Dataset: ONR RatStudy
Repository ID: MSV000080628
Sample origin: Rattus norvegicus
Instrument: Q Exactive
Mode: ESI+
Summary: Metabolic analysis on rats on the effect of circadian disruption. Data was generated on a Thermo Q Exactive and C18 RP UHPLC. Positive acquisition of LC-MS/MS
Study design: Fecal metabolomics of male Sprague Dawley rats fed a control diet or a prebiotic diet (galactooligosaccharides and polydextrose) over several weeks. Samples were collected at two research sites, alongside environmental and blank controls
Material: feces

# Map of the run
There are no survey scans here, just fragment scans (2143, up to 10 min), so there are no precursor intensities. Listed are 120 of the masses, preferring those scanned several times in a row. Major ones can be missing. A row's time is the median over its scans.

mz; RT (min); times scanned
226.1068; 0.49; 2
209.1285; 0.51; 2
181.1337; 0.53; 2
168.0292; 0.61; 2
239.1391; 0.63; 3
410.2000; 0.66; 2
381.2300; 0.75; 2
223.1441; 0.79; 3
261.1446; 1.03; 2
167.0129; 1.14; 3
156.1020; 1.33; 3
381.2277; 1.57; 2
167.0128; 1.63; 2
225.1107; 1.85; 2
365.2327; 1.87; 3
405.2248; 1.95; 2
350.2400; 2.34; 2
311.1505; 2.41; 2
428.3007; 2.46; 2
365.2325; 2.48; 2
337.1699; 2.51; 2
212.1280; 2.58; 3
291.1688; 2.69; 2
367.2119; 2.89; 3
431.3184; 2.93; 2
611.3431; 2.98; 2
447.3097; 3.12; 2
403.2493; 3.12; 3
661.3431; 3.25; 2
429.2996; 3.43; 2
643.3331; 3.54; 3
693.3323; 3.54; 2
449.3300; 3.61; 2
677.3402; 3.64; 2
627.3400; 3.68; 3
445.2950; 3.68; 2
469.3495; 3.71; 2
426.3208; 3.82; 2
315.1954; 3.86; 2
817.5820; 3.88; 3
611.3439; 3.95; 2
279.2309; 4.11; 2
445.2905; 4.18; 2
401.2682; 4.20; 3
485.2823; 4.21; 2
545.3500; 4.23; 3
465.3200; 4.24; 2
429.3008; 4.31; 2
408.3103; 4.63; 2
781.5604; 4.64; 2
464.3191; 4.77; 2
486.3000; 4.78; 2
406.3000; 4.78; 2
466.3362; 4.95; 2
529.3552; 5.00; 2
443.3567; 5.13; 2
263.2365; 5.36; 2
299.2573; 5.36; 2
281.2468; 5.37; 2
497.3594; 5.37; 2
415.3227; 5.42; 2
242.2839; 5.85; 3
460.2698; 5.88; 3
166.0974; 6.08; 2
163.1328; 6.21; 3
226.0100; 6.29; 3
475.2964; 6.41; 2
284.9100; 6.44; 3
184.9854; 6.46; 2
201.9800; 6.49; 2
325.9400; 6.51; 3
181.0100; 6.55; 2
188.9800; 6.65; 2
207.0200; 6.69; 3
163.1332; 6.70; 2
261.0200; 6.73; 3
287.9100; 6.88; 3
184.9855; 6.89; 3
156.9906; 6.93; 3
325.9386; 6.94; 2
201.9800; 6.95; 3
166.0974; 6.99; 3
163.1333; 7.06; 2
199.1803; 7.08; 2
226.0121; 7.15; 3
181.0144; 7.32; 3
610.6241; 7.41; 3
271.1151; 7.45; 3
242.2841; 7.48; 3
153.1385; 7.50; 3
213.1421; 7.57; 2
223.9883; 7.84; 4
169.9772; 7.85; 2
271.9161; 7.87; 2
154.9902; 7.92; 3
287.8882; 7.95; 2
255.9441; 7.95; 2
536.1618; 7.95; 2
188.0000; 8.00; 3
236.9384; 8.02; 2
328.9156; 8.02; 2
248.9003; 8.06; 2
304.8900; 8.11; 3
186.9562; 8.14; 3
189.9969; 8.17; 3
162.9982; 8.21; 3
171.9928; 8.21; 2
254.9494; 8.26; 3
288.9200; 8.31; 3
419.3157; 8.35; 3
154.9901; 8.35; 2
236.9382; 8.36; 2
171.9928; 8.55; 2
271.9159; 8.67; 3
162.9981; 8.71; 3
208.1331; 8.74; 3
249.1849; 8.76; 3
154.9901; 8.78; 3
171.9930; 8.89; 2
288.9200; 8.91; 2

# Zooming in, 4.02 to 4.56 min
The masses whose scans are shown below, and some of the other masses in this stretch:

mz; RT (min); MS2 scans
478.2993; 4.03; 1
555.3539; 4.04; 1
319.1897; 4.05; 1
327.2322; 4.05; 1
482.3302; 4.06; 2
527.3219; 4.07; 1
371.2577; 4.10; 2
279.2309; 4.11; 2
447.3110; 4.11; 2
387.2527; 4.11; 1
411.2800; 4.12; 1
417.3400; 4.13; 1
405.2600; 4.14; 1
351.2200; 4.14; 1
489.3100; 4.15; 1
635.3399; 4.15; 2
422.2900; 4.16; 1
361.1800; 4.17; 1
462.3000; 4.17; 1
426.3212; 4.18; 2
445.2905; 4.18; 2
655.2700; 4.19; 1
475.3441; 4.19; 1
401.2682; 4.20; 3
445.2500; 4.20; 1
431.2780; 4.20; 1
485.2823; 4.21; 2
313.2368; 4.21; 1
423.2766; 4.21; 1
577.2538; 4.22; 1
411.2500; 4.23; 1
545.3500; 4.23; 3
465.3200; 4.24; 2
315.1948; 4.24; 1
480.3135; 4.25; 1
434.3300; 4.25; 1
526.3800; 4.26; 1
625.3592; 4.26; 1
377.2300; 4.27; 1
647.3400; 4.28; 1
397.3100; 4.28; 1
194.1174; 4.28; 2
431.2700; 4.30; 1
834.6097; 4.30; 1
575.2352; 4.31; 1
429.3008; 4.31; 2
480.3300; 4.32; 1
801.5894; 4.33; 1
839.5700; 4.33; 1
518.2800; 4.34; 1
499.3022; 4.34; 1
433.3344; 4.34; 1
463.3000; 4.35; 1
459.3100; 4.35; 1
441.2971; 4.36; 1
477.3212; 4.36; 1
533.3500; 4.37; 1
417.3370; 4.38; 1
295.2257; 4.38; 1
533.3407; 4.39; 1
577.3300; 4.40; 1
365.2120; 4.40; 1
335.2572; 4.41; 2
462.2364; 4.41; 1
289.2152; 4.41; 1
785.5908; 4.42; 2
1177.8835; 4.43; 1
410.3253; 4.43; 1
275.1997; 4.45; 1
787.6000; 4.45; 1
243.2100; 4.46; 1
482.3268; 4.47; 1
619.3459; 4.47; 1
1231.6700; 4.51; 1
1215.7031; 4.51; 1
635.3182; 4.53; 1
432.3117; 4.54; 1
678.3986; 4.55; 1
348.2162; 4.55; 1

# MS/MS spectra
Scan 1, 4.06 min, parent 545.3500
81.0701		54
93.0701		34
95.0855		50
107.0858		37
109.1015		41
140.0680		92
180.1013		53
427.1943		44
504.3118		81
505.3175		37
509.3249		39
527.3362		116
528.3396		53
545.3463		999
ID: Best ion formula, uncertain: C32H49O7+. This scan alone may not settle the call.
Fragment ions:
- 81.0701 C6H9+
- 93.0701 C7H9+
- 95.0855 C7H11+
- 107.0858 C8H11+
- 109.1015 C8H13+
- 509.3249 C32H45O5+ loss of 2 H2O
- 527.3362 C32H47O6+ loss of H2O
- 545.3463 precursor

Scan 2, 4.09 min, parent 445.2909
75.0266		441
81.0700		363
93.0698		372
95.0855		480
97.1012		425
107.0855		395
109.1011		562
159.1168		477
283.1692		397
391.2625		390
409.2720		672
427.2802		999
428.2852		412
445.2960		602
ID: Neutral losses: H2O to 427.2802, 2 H2O to 409.2720. Formula candidates: C22H41N2O7+ 0.69; C25H42NaO5+ 0.20. If right, neutral C22H40N2O7, [M+H]+. Assuming C22H41N2O7+: peaks explained: 427.2802 C22H39N2O6+, 409.2720 C22H37N2O5+, 283.1692 C19H23O2+, 159.1168 C12H15+, 109.1011 C8H13+, 107.0855 C8H11+, 97.1012 C7H13+, 95.0855 C7H11+, 93.0698 C7H9+, 81.0700 C6H9+.

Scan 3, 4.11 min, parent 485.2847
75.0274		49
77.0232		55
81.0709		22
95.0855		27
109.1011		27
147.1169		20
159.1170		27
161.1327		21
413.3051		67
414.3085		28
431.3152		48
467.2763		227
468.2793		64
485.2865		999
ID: Likely formula C27H42O6 ([M+Na]+, ion C27H42NaO6+). This scan alone may not settle the call.
Fragment ions:
- 77.0232 C2H5O3+
- 81.0709 C6H9+
- 95.0855 C7H11+
- 109.1011 C8H13+
- 147.1169 C11H15+
- 159.1170 C12H15+
- 161.1327 C12H17+
- 467.2763 C27H40NaO5+ loss of H2O
- 485.2865 precursor

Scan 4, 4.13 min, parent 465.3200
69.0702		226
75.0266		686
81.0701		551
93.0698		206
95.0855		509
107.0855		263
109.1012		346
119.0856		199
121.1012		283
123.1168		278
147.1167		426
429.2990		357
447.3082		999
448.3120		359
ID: Best ion formula, uncertain: C27H45O6+. This scan alone may not settle the call.
Fragment ions:
- 69.0702 C5H9+
- 81.0701 C6H9+
- 93.0698 C7H9+
- 95.0855 C7H11+
- 107.0855 C8H11+
- 109.1012 C8H13+
- 119.0856 C9H11+
- 121.1012 C9H13+
- 123.1168 C9H15+
- 147.1167 C11H15+
- 429.2990 C27H41O4+ loss of 2 H2O
- 447.3082 C27H43O5+ loss of H2O

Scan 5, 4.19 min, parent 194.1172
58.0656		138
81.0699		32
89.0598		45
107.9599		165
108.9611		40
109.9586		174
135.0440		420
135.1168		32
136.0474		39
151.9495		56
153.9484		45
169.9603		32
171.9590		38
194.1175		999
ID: Likely formula C11H15NO2 ([M+H]+, ion C11H16NO2+).
Fragment ions:
- 58.0656 C3H8N+
- 81.0699 C6H9+
- 135.0440 C8H7O2+ loss of C3H9N
- 135.1168 C10H15+ loss of CHNO2
- 194.1175 precursor

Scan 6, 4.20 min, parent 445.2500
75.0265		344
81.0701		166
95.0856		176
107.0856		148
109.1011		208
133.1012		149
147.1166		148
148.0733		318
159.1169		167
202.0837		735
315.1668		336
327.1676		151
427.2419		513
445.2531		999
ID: Low-mass fragments fit 159.1169 C12H15+, 147.1166 C11H15+, 133.1012 C10H13+, 109.1011 C8H13+, 107.0856 C8H11+, 95.0856 C7H11+, 81.0701 C6H9+.

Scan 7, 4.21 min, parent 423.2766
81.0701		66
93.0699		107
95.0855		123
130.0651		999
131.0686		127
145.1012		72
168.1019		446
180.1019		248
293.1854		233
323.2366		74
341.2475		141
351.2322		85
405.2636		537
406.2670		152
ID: Best ion formula, uncertain: C24H39O6+. This scan alone may not settle the call. Some main peaks are unassigned, so the spectrum may be mixed.

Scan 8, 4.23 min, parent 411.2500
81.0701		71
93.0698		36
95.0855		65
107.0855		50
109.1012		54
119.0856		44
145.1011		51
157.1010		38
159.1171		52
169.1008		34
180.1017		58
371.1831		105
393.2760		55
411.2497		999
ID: Likely formula C24H36O4 ([M+Na]+, ion C24H36NaO4+).
Fragment ions:
- 81.0701 C6H9+
- 93.0698 C7H9+
- 95.0855 C7H11+
- 107.0855 C8H11+
- 109.1012 C8H13+
- 119.0856 C9H11+
- 145.1011 C11H13+
- 157.1010 C12H13+
- 159.1171 C12H15+
- 169.1008 C13H13+
- 411.2497 precursor

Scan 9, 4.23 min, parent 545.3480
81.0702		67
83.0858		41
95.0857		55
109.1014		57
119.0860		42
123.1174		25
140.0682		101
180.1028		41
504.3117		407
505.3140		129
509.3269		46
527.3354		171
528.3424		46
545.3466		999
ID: Best ion formula, uncertain: C32H49O7+. This scan alone may not settle the call.

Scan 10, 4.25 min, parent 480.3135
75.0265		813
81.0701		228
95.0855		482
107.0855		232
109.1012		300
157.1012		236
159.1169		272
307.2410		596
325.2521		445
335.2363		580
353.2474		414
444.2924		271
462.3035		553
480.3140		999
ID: Likely formula C27H45NO4S ([M+H]+, ion C27H46NO4S+). Class: Steroids and steroid derivatives. This scan alone may not settle the call.
Fragment ions:
- 75.0265 C3H7S+
- 81.0701 C6H9+
- 95.0855 C7H11+
- 107.0855 C8H11+
- 109.1012 C8H13+
- 157.1012 C12H13+
- 159.1169 C12H15+
- 325.2521 C23H33O+
- 335.2363 C24H31O+
- 353.2474 C24H33O2+
- 444.2924 C27H42NO2S+ loss of 2 H2O
- 462.3035 C27H44NO3S+ loss of H2O
- 480.3140 precursor
Structure candidates for C27H45NO4S [M+H]+, most likely first:
- 9% CSCCNC(=O)C=CC(C)C1CCC2C3C(O)C(O)C4CC(O)CCC4(C)C3CCC12C (in silico)
- 4% CSCCNC(=O)CC=C(C)C1CCC2C3C(O)CC4CC(O)CCC4(C)C3CC(O)C12C (in silico)
- 87% none of these

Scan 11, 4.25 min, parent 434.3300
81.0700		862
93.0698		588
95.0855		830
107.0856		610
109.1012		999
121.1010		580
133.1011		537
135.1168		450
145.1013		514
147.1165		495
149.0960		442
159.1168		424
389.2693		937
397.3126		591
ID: Low-mass fragments fit 159.1168 C12H15+, 147.1165 C11H15+, 145.1013 C11H13+, 135.1168 C10H15+, 133.1011 C10H13+, 121.1010 C9H13+, 109.1012 C8H13+, 107.0856 C8H11+, 95.0855 C7H11+, 93.0698 C7H9+, 81.0700 C6H9+. Formula candidates: C23H48NO4S+ 0.38.

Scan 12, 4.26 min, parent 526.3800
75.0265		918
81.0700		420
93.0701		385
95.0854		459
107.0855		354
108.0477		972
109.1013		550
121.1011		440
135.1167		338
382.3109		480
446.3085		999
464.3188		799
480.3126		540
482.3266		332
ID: Low-mass fragments fit 135.1167 C10H15+, 121.1011 C9H13+, 109.1013 C8H13+, 107.0855 C8H11+, 95.0854 C7H11+, 93.0701 C7H9+, 81.0700 C6H9+.

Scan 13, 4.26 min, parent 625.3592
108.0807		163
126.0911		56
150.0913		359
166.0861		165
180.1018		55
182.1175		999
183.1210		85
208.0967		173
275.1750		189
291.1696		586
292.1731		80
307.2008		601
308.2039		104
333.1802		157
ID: Best ion formula, uncertain: C34H49N4O7+.
Fragment ions:
- 108.0807 C7H10N+
- 126.0911 C7H12NO+
- 150.0913 C9H12NO+
- 166.0861 C9H12NO2+
- 180.1018 C10H14NO2+
- 182.1175 C10H16NO2+
- 208.0967 C11H14NO3+
- 275.1750 C16H23N2O2+
- 291.1696 C16H23N2O3+
- 307.2008 C17H27N2O3+
- 333.1802 C18H25N2O4+

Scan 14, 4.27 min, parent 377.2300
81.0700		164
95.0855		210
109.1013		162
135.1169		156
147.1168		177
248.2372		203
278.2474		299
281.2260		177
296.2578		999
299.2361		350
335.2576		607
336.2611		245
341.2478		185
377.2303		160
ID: Best ion formula, uncertain: C22H33O5+. This scan alone may not settle the call. Some main peaks are unassigned, so the spectrum may be mixed.

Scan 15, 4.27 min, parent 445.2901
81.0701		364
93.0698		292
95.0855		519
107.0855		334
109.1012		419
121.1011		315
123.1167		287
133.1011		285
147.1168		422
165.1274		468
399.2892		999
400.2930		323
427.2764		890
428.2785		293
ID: Low-mass fragments fit 147.1168 C11H15+, 133.1011 C10H13+, 123.1167 C9H15+, 121.1011 C9H13+, 109.1012 C8H13+, 107.0855 C8H11+, 95.0855 C7H11+, 93.0698 C7H9+, 81.0701 C6H9+.

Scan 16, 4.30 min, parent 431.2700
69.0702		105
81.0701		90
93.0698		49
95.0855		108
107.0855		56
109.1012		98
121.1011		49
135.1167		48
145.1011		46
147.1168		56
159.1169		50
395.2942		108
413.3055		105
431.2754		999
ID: Neutral losses: HCl to 395.2942. Low-mass fragments fit 159.1169 C12H15+, 147.1168 C11H15+, 145.1011 C11H13+, 135.1167 C10H15+, 121.1011 C9H13+, 109.1012 C8H13+, 107.0855 C8H11+, 95.0855 C7H11+, 93.0698 C7H9+, 81.0701 C6H9+, 69.0702 C5H9+.

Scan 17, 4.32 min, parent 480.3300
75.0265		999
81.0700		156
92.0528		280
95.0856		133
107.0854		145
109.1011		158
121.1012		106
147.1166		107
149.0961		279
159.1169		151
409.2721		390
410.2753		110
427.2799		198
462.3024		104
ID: Best ion formula, uncertain: C27H46NO6+. This scan alone may not settle the call.

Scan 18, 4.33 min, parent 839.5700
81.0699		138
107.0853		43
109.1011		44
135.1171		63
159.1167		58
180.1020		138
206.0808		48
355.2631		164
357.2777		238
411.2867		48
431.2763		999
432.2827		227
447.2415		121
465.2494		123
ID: Best ion formula, uncertain: C48H80NaO10+. This scan alone may not settle the call.
Fragment ions:
- 81.0699 C6H9+
- 107.0853 C8H11+
- 109.1011 C8H13+
- 135.1171 C10H15+
- 159.1167 C12H15+
- 465.2494 C25H37O8+

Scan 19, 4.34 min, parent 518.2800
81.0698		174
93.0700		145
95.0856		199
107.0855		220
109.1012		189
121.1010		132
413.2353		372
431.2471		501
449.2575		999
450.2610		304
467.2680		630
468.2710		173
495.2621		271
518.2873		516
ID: Low-mass fragments fit 121.1010 C9H13+, 109.1012 C8H13+, 107.0855 C8H11+, 95.0856 C7H11+, 93.0700 C7H9+, 81.0698 C6H9+.

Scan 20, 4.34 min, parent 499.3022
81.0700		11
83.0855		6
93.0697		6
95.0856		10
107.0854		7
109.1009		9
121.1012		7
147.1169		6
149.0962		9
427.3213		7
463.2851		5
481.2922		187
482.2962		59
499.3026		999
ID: Likely formula C28H44O6 ([M+Na]+, ion C28H44NaO6+).
Fragment ions:
- 81.0700 C6H9+
- 95.0856 C7H11+
- 109.1009 C8H13+
- 149.0962 C10H13O+
- 481.2922 C28H42NaO5+ loss of H2O
- 499.3026 precursor

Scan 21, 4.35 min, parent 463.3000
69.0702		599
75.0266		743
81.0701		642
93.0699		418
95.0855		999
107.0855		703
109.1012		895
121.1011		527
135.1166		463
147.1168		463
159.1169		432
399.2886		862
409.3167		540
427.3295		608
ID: Low-mass fragments fit 159.1169 C12H15+, 147.1168 C11H15+, 135.1166 C10H15+, 121.1011 C9H13+, 109.1012 C8H13+, 107.0855 C8H11+, 95.0855 C7H11+, 93.0699 C7H9+, 81.0701 C6H9+, 69.0702 C5H9+.

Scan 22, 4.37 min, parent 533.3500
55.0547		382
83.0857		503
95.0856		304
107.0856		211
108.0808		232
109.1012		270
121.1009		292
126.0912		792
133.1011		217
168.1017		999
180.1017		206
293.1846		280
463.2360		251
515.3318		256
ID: Low-mass fragments fit 133.1011 C10H13+, 121.1009 C9H13+, 109.1012 C8H13+, 108.0808 C7H10N+, 107.0856 C8H11+, 95.0856 C7H11+, 83.0857 C6H11+, 55.0547 C4H7+.

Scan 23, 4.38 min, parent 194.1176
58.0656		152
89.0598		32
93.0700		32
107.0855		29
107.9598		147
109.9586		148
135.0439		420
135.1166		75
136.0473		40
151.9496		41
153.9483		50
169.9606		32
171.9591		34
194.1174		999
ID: Likely formula C11H15NO2 ([M+H]+, ion C11H16NO2+).
Fragment ions:
- 58.0656 C3H8N+
- 93.0700 C7H9+
- 107.0855 C8H11+ loss of C3H5NO2
- 135.0439 C8H7O2+ loss of C3H9N
- 135.1166 C10H15+ loss of CHNO2
- 194.1174 precursor

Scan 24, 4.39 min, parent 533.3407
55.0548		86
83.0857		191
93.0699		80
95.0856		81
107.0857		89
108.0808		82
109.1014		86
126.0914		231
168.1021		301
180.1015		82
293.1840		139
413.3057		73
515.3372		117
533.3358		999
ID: Low-mass fragments fit 109.1014 C8H13+, 108.0808 C7H10N+, 107.0857 C8H11+, 95.0856 C7H11+, 93.0699 C7H9+, 83.0857 C6H11+, 55.0548 C4H7+. Formula candidates: C30H49N2O4S+ 0.39.

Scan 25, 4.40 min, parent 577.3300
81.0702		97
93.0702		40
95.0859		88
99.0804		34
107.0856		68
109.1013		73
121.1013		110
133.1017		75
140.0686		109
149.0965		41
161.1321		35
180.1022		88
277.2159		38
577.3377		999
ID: Low-mass fragments fit 161.1321 C12H17+, 149.0965 C10H13O+, 133.1017 C10H13+, 121.1013 C9H13+, 109.1013 C8H13+, 107.0856 C8H11+, 95.0859 C7H11+, 93.0702 C7H9+, 81.0702 C6H9+.

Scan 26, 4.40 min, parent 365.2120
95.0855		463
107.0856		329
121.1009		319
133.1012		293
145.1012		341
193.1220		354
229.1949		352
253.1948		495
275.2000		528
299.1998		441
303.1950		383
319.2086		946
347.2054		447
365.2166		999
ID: Low-mass fragments fit 145.1012 C11H13+, 133.1012 C10H13+, 121.1009 C9H13+, 107.0856 C8H11+, 95.0855 C7H11+. Formula candidates: C21H33O3S+ 0.08.

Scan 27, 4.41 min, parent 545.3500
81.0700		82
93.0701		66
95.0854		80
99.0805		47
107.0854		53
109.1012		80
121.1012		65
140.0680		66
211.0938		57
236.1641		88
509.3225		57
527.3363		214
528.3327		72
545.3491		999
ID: Best ion formula, uncertain: C32H49O7+. This scan alone may not settle the call.
Fragment ions:
- 81.0700 C6H9+
- 93.0701 C7H9+
- 95.0854 C7H11+
- 99.0805 C6H11O+
- 107.0854 C8H11+
- 109.1012 C8H13+
- 121.1012 C9H13+
- 527.3363 C32H47O6+ loss of H2O
- 545.3491 precursor

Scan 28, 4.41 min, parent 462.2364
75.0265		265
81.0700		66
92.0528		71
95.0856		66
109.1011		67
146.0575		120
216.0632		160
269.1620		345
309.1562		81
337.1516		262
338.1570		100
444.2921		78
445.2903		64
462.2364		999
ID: Low-mass fragments fit 109.1011 C8H13+, 95.0856 C7H11+, 81.0700 C6H9+.

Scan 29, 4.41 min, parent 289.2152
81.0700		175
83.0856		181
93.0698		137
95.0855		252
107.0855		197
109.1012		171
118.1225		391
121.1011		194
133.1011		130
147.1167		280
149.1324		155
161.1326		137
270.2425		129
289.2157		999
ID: Ion formula C19H29O2+; adduct and structure open.
Fragment ions:
- 81.0700 C6H9+
- 83.0856 C6H11+
- 93.0698 C7H9+
- 95.0855 C7H11+
- 107.0855 C8H11+
- 109.1012 C8H13+
- 121.1011 C9H13+
- 133.1011 C10H13+
- 147.1167 C11H15+
- 149.1324 C11H17+
- 161.1326 C12H17+
- 289.2157 precursor

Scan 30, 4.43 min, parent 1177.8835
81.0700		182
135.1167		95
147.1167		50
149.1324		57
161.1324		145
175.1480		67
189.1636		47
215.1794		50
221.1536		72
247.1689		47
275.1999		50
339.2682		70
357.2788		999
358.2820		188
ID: Low-mass fragments fit 161.1324 C12H17+, 149.1324 C11H17+, 135.1167 C10H15+, 81.0700 C6H9+.

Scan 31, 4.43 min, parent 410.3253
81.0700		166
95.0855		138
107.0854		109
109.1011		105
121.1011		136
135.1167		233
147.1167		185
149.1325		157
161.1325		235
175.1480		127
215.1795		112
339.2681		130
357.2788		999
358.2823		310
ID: [M+NH4]+ of C24H40O4; probably Deoxycholic acid, CC(CCC(=O)O)C1CCC2C3CCC4CC(O)CCC4(C)C3CC(O)C12C or a near isomer.
Fragment ions:
- 81.0700 C6H9+
- 95.0855 C7H11+
- 107.0854 C8H11+
- 109.1011 C8H13+
- 121.1011 C9H13+
- 135.1167 C10H15+
- 147.1167 C11H15+
- 149.1325 C11H17+
- 161.1325 C12H17+
- 175.1480 C13H19+
- 215.1795 C16H23+
- 339.2681 C24H35O+
- 357.2788 C24H37O2+ loss of 2 H2O + NH3
Structure candidates for C24H40O4 [M+NH4]+, most likely first:
- 41% Deoxycholic acid, CC(CCC(=O)O)C1CCC2C3CCC4CC(O)CCC4(C)C3CC(O)C12C
- 8% Hyodeoxycholic acid, CC(CCC(=O)O)C1CCC2C3CC(O)C4CC(O)CCC4(C)C3CCC12C
- 8% ChenoDeoxyCholic acid, CC(CCC(=O)O)C1CCC2C3C(O)CC4CC(O)CCC4(C)C3CCC12C
- 4% CC(CCC(=O)O)C1CCC2C3CCC4CC(O)CCC4(C)C3C(O)CC12C
- 4% 11beta,12beta-Dihydroxy-5beta-cholan-24-oic Acid, CC(CCC(=O)O)C1CCC2C3CCC4CCCCC4(C)C3C(O)C(O)C12C
- 35% none of these

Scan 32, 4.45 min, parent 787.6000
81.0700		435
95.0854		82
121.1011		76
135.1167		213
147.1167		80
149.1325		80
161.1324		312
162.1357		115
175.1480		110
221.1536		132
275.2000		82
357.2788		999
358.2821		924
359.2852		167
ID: Best ion formula, uncertain: C48H81O8+. What was isolated is the M+2 isotope of that ion.

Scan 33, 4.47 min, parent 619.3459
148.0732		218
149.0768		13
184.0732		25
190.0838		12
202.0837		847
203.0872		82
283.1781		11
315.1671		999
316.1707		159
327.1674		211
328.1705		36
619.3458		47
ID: Likely Stercobilinogen, CCC1C(=O)NC(Cc2[nH]c(Cc3[nH]c(CC4NC(=O)C(C)C4CC)c(C)c3CCC(=O)O)c(CCC(=O)O)c2C)C1C (C33H48N4O6, [M+Na]+).
Fragment ions:
- 148.0732 C7H11NNaO+
- 202.0837 C10H13NNaO2+
- 619.3458 precursor
Structure candidates for C33H48N4O6 [M+Na]+, most likely first:
- 77% Stercobilinogen, CCC1C(=O)NC(Cc2[nH]c(Cc3[nH]c(CC4NC(=O)C(C)C4CC)c(C)c3CCC(=O)O)c(CCC(=O)O)c2C)C1C
- 23% none of these

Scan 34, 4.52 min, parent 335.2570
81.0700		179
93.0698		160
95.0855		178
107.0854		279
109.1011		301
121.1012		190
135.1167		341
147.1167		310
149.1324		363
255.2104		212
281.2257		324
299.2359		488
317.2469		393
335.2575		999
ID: Tentatively 11-Keto-pregnanediol, CC(O)C1CCC2C3CCC4CC(O)CCC4(C)C3C(=O)CC12C or a related isomer (C21H34O3, [M+H]+).
Fragment ions:
- 81.0700 C6H9+
- 93.0698 C7H9+
- 95.0855 C7H11+
- 107.0854 C8H11+
- 109.1011 C8H13+
- 121.1012 C9H13+
- 135.1167 C10H15+
- 147.1167 C11H15+
- 149.1324 C11H17+
- 255.2104 C19H27+
- 281.2257 C21H29+ loss of 3 H2O
- 299.2359 C21H31O+ loss of 2 H2O
- 317.2469 C21H33O2+ loss of H2O
- 335.2575 precursor
Structure candidates for C21H34O3 [M+H]+, most likely first:
- 11% 11-Keto-pregnanediol, CC(O)C1CCC2C3CCC4CC(O)CCC4(C)C3C(=O)CC12C
- 89% none of these

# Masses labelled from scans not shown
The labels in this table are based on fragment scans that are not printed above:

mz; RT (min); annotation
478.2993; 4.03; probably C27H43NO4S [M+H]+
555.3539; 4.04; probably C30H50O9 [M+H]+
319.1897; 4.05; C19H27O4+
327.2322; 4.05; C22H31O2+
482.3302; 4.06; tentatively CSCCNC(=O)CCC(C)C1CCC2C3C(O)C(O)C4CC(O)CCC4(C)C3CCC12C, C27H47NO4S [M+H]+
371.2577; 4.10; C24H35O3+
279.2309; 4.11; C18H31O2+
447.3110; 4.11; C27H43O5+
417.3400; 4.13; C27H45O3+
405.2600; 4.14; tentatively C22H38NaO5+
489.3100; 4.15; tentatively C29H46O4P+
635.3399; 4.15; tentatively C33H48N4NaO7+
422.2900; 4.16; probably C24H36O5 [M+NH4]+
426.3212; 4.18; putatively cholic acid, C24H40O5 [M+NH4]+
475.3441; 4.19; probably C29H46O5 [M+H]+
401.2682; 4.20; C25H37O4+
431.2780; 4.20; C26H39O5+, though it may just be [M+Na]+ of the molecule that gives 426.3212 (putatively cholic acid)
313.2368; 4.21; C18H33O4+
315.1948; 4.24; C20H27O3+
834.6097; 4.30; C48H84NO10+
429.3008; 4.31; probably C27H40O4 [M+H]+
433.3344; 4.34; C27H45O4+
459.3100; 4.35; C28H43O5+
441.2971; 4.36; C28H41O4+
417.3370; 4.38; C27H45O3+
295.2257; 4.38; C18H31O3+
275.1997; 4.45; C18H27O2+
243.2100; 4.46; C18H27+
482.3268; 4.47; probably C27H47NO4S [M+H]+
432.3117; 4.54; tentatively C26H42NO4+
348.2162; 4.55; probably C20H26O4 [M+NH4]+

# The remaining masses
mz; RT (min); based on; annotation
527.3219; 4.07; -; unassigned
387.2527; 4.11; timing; probably [M+H-H2O]+ of the molecule that gives 422.2900 (C24H36O5)
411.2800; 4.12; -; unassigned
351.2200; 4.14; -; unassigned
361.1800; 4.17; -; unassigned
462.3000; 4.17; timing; probably [M+H-H2O]+ of the molecule that gives 480.3135 (C27H45NO4S)
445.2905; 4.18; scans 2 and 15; unassigned
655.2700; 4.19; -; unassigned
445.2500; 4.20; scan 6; unassigned
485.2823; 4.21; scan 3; probably C27H42O6 [M+Na]+
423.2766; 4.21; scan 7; tentatively C24H39O6+ (the spectrum may be mixed)
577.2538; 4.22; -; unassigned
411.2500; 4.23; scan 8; probably C24H36O4 [M+Na]+
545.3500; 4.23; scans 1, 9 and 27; tentatively C32H49O7+
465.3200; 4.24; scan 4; tentatively C27H45O6+
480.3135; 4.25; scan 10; probably C27H45NO4S [M+H]+
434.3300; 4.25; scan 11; unassigned
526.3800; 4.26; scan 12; unassigned
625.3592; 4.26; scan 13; tentatively C34H49N4O7+
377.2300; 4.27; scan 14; tentatively C22H33O5+ (the spectrum may be mixed)
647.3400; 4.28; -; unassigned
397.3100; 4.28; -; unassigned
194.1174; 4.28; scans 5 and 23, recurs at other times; probably C11H15NO2 [M+H]+ (perhaps background, or a peak's tail)
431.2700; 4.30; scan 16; unassigned
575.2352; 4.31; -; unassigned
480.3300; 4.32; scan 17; tentatively C27H46NO6+
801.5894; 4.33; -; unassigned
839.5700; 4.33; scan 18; tentatively C48H80NaO10+
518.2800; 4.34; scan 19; unassigned
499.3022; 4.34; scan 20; probably C28H44O6 [M+Na]+
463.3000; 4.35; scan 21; unassigned
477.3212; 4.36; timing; probably [M+H]+ of the molecule that gives 499.3022 (C28H44O6)
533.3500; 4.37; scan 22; unassigned
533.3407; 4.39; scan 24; unassigned
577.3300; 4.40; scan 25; unassigned
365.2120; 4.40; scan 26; unassigned
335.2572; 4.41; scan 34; tentatively 11-Keto-pregnanediol or an isomer, C21H34O3 [M+H]+
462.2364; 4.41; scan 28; unassigned
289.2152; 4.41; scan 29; C19H29O2+
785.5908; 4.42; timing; probably [2M+H]+ of the molecule that gives 410.3253 (likely Deoxycholic acid or an isomer)
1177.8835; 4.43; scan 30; unassigned
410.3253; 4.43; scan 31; likely Deoxycholic acid or an isomer, C24H40O4 [M+NH4]+
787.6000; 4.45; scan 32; perhaps an isotope peak of C48H81O8+
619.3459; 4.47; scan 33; likely Stercobilinogen, C33H48N4O6 [M+Na]+
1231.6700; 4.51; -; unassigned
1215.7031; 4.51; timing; probably [2M+Na]+ of the molecule that gives 619.3459 (likely Stercobilinogen)
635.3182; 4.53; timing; probably [M+K]+ of the molecule that gives 619.3459 (likely Stercobilinogen)
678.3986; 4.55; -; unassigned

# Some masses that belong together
- At 4.16 min, 2 masses probably come from one molecule, C24H36O5: 422.2900 [M+NH4]+ and 387.2527 [M+H-H2O]+.
- At 4.25 min, 2 masses probably come from one molecule, C27H45NO4S: 480.3135 [M+H]+ and 462.3000 [M+H-H2O]+.
- At 4.34 min, 2 masses probably come from one molecule, C28H44O6: 499.3022 [M+Na]+ and 477.3212 [M+H]+.
- At 4.43 min, 2 masses probably come from one molecule, likely Deoxycholic acid or an isomer (C24H40O4): 410.3253 [M+NH4]+ and 785.5908 [2M+H]+.
- At 4.47 min, 3 masses probably come from one molecule, likely Stercobilinogen (C33H48N4O6): 619.3459 [M+Na]+, 635.3182 [M+K]+ and 1215.7031 [2M+Na]+.